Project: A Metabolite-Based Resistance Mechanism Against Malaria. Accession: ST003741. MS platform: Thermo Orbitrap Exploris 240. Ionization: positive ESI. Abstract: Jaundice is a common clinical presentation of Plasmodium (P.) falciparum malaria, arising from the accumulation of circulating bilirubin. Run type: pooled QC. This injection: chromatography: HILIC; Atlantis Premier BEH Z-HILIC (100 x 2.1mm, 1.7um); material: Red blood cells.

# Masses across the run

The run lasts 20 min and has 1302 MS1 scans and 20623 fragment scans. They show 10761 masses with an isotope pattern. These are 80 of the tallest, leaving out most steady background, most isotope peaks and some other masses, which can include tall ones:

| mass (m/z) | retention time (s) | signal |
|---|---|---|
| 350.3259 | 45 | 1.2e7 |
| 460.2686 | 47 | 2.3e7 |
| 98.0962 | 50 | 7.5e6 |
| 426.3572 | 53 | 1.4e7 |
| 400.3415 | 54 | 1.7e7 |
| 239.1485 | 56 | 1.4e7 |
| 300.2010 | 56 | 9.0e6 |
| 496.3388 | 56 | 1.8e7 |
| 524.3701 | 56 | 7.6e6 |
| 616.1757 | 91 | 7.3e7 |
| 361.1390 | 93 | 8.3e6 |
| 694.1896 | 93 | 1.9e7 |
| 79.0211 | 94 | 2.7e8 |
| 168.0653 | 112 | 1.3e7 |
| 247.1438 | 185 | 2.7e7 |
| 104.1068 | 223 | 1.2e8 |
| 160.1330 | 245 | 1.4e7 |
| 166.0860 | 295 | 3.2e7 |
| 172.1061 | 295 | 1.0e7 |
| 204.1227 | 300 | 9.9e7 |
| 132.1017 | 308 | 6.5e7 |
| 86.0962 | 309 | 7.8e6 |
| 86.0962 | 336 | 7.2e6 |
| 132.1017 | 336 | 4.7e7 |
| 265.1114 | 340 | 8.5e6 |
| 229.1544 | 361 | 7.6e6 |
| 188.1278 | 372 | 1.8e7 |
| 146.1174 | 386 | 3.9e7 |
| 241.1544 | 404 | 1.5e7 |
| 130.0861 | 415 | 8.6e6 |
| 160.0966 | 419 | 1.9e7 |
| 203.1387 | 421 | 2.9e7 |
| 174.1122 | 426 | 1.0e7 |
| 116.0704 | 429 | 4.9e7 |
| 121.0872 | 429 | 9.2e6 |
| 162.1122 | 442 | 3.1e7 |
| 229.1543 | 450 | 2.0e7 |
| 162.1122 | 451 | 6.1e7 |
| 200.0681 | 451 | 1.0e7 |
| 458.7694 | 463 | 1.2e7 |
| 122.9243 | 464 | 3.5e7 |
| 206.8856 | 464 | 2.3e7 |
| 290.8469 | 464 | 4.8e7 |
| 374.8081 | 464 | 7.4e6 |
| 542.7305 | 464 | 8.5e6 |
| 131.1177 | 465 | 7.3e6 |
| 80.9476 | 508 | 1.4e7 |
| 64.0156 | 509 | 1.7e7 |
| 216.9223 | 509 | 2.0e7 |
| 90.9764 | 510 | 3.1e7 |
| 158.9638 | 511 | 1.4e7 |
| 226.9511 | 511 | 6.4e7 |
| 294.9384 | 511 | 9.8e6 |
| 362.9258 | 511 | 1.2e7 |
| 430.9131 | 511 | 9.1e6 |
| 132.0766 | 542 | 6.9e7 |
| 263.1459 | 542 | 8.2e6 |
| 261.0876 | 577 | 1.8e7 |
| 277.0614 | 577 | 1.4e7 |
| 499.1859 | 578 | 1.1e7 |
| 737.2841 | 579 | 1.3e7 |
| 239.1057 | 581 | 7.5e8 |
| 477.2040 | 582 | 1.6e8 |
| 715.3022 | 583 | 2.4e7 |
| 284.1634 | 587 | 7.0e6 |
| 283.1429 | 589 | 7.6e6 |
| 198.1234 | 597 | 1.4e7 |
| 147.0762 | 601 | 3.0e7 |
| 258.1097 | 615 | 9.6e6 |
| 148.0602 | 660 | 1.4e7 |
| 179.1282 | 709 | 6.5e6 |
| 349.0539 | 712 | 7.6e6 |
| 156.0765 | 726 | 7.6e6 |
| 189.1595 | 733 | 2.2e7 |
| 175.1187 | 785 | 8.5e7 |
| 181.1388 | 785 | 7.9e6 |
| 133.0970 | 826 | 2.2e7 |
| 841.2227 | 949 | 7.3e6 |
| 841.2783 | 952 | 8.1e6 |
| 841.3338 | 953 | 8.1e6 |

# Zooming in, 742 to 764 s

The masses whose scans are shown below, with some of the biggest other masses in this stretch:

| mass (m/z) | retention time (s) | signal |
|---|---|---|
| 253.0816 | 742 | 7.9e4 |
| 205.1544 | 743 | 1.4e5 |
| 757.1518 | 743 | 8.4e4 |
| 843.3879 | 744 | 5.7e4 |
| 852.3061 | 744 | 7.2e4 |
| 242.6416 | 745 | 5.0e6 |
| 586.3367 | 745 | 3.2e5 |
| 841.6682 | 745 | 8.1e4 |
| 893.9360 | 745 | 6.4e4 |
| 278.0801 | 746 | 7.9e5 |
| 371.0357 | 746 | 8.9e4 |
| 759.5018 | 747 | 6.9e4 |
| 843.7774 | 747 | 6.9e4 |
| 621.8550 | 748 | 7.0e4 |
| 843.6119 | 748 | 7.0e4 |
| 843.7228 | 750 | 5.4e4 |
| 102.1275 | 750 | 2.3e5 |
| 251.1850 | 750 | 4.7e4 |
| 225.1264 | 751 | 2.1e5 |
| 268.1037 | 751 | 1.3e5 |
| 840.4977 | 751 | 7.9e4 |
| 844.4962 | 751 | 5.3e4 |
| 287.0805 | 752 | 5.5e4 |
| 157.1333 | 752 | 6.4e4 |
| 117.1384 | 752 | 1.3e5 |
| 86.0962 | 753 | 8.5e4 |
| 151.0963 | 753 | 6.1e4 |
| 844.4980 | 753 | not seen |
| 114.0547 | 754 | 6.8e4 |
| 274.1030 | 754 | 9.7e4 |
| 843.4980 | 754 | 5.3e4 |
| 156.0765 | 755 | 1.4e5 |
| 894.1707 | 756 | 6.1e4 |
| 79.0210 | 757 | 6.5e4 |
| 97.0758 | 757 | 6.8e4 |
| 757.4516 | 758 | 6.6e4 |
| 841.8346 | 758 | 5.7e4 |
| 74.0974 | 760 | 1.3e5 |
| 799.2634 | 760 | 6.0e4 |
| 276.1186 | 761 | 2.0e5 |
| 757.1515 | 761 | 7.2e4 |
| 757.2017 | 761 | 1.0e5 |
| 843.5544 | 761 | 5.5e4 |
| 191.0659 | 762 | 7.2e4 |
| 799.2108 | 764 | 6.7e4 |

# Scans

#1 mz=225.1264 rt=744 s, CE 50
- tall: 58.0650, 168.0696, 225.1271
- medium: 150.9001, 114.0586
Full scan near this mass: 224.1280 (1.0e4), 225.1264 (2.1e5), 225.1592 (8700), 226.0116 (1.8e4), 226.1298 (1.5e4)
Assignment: Likely formula C8H20N2O3S ([M+H]+, ion C8H21N2O3S+). Confidence 0.74.
Fragment ions:
58.0650 = C3H8N+
168.0696 = C5H14NO3S+
225.1271 = precursor

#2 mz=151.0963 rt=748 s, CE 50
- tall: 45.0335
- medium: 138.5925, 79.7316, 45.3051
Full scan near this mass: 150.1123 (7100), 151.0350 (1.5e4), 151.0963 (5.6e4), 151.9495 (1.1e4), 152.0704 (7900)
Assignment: Tentatively Triethylene glycol, OCCOCCOCCO (C6H14O4, [M+H]+). Confidence 0.58. Likely class: Organooxygen compounds. This scan alone may not settle the call.
Possible structures for C6H14O4 [M+H]+ (probability):
Triethylene glycol, OCCOCCOCCO: 0.58
1-[1-(1-hydroxyethoxy)ethoxy]ethanol, CC(O)OC(C)OC(C)O: 0.05
something else: 0.37
Fragment ions:
45.0335 = C2H5O+

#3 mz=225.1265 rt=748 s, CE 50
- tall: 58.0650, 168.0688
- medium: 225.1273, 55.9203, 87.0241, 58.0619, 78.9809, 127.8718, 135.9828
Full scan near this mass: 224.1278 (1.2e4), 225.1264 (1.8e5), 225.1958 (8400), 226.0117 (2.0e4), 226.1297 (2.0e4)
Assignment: Composition C8H21N2O3S+; not identified further. This scan alone may not settle the call. Confidence 0.97.
Fragment ions:
58.0650 = C3H8N+
168.0688 = C5H14NO3S+
225.1273 = precursor

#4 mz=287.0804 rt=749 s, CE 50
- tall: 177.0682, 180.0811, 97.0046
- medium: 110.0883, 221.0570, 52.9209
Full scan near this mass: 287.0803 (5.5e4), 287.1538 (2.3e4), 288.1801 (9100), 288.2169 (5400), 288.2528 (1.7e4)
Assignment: Ion formula probably C9H21O6P2+. This scan alone may not settle the call.

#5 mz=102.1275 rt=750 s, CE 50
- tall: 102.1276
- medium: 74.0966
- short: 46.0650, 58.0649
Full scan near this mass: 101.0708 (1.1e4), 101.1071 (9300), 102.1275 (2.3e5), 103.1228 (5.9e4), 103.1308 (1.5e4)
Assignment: Likely Triethylamine, CCN(CC)CC (C6H15N, [M+H]+). Confidence 0.71. Likely class: Organonitrogen compounds.
Possible structures for C6H15N [M+H]+ (probability):
Triethylamine, CCN(CC)CC: 0.71
something else: 0.29
Fragment ions:
46.0650 = C2H8N+
58.0649 = C3H8N+
74.0966 = C4H12N+
102.1276 = precursor

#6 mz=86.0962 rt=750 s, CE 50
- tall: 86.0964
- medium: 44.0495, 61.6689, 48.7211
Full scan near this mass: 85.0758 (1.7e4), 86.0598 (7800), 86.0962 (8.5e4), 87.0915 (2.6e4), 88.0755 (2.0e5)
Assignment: Composition C5H12N+; not identified further. This scan alone may not settle the call.

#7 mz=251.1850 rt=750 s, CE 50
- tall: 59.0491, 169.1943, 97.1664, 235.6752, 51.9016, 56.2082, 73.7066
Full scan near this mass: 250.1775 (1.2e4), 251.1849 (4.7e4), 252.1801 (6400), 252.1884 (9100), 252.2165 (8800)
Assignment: Composition C12H27O5+; not identified further. Some main peaks are unassigned, so the spectrum may be mixed.

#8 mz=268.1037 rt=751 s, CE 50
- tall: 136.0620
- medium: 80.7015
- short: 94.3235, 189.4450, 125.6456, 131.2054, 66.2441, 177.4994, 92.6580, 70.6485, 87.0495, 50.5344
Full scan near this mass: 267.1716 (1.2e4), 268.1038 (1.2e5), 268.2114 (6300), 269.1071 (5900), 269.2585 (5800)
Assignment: Composition C10H14N5O4+; not identified further. This scan alone may not settle the call. Confidence 0.97.
Possible structures for C10H13N5O4 [M+H]+ (probability):
2-(hydroxymethyl)-5-(2-imino-1H-purin-9-yl)oxolane-3,4-diol, N=c1nc2c(c[nH]1)ncn2C1OC(CO)C(O)C1O: 0.14
Adenosine, Nc1ncnc2c1ncn2C1OC(CO)C(O)C1O: 0.04
2-(6-aminopurin-9-yl)oxane-3,4,5-triol, Nc1ncnc2c1ncn2C1OCC(O)C(O)C1O: 0.04
something else: 0.78
Fragment ions:
136.0620 = C5H6N5+

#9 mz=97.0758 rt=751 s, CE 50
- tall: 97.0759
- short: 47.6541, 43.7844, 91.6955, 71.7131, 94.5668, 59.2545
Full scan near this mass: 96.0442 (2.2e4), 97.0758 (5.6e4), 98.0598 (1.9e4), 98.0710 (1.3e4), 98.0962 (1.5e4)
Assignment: Composition C5H9N2+; not identified further. This scan alone may not settle the call.

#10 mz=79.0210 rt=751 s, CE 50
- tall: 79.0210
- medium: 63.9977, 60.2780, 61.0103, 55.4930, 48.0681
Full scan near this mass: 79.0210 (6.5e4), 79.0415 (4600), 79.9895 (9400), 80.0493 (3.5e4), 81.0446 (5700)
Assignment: Likely formula C2H6OS ([M+H]+, ion C2H7OS+).

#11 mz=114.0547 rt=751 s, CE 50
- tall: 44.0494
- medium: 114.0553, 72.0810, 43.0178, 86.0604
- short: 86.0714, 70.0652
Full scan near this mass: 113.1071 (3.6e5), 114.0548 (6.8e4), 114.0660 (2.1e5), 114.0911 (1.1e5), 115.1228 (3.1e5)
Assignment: Composition C5H8NO2+; not identified further. Confidence 1.00. The spectrum may be mixed.
Possible structures (probability):
N-acetylalanine, CC(=O)NC(C)C(=O)O as [M+H-H2O]+: 0.27
1-methylpyrrole-2,4-diol, Cn1cc(O)cc1O as [M+H]+: 0.04
something else: 0.69
Fragment ions:
43.0178 = C2H3O+
44.0494 = C2H6N+
70.0652 = C4H8N+
86.0604 = C4H8NO+
114.0553 = precursor

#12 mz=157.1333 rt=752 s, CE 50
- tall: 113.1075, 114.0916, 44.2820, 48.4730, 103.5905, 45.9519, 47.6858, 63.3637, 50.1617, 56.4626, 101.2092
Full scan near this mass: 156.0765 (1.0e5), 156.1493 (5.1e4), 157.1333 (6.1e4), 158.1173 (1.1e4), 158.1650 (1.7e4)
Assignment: Likely formula C8H16N2O ([M+H]+, ion C8H17N2O+). Some main peaks are unassigned, so the spectrum may be mixed.

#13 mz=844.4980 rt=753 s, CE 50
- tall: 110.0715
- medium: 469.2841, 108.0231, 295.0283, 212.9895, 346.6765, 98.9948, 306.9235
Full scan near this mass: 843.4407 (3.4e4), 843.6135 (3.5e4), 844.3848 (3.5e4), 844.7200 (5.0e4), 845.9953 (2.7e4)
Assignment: Ion formula probably C46H66N7O8+. This scan alone may not settle the call. Confidence 0.63.
Fragment ions:
98.9948 = C3HNO3+•
110.0715 = C5H8N3+
469.2841 = C31H37N2O2+

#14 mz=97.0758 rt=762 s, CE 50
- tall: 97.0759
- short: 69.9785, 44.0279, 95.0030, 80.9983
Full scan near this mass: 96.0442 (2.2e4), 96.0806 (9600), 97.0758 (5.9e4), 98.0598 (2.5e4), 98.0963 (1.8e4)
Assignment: Ion formula probably C5H9N2+.

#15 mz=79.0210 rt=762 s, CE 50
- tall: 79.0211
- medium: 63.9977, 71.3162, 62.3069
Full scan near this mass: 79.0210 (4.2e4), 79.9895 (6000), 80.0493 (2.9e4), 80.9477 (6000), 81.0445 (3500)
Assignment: Composition C2H7OS+; not identified further. This scan alone may not settle the call.

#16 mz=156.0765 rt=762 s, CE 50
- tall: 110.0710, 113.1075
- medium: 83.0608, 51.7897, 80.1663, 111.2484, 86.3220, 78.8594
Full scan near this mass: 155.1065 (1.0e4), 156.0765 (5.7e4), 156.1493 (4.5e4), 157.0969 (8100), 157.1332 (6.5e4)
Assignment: Likely histidine, NC(Cc1c[nH]cn1)C(=O)O (C6H9N3O2, [M+H]+). Some main peaks are unassigned, so the spectrum may be mixed. The spectrum may be mixed.

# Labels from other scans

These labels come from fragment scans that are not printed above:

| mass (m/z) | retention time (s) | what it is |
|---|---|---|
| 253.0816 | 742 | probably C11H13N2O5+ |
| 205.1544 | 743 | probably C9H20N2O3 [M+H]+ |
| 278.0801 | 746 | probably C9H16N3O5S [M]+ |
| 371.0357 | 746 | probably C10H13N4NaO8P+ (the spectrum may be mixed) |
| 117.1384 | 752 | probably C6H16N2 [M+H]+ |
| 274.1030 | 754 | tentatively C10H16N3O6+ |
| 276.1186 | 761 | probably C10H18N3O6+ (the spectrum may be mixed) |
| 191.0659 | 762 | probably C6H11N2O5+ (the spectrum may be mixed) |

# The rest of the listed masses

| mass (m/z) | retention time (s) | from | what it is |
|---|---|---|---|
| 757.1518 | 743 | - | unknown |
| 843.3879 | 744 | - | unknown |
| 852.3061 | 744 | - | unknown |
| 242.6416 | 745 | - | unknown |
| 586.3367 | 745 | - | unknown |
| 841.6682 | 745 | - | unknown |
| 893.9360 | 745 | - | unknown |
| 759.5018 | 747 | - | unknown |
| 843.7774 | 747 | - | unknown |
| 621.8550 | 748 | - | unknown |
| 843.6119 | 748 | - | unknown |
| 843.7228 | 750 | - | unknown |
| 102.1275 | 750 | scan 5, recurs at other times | likely Triethylamine, C6H15N [M+H]+, usually a lab contaminant (perhaps background, or a peak's tail) |
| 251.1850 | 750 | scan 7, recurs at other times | probably C12H27O5+ (the spectrum may be mixed) (perhaps background, or a peak's tail) |
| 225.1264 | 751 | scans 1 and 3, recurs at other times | probably C8H20N2O3S [M+H]+ (perhaps background, or a peak's tail) |
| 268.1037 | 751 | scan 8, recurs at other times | probably C10H14N5O4+ (perhaps background, or a peak's tail) |
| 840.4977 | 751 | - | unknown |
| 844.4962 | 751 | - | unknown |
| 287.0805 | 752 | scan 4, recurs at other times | tentatively C9H21O6P2+ (perhaps background, or a peak's tail) |
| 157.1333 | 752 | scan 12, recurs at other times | probably C8H16N2O [M+H]+ (the spectrum may be mixed) (perhaps background, or a peak's tail) |
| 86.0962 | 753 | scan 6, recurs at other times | probably C5H12N+ (perhaps background, or a peak's tail) |
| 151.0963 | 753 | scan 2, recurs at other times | tentatively Triethylene glycol, C6H14O4 [M+H]+, usually a lab contaminant (perhaps background, or a peak's tail) |
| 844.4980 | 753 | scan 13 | tentatively C46H66N7O8+ (not in the survey scan, so doubtful) |
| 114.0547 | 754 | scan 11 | C5H8NO2+ (the spectrum may be mixed) |
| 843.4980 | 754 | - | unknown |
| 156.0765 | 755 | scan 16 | likely histidine, C6H9N3O2 [M+H]+ (the spectrum may be mixed) |
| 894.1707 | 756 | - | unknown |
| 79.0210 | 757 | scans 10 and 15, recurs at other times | probably C2H6OS [M+H]+ (perhaps background, or a peak's tail) |
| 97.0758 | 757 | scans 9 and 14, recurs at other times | probably C5H9N2+ (perhaps background, or a peak's tail) |
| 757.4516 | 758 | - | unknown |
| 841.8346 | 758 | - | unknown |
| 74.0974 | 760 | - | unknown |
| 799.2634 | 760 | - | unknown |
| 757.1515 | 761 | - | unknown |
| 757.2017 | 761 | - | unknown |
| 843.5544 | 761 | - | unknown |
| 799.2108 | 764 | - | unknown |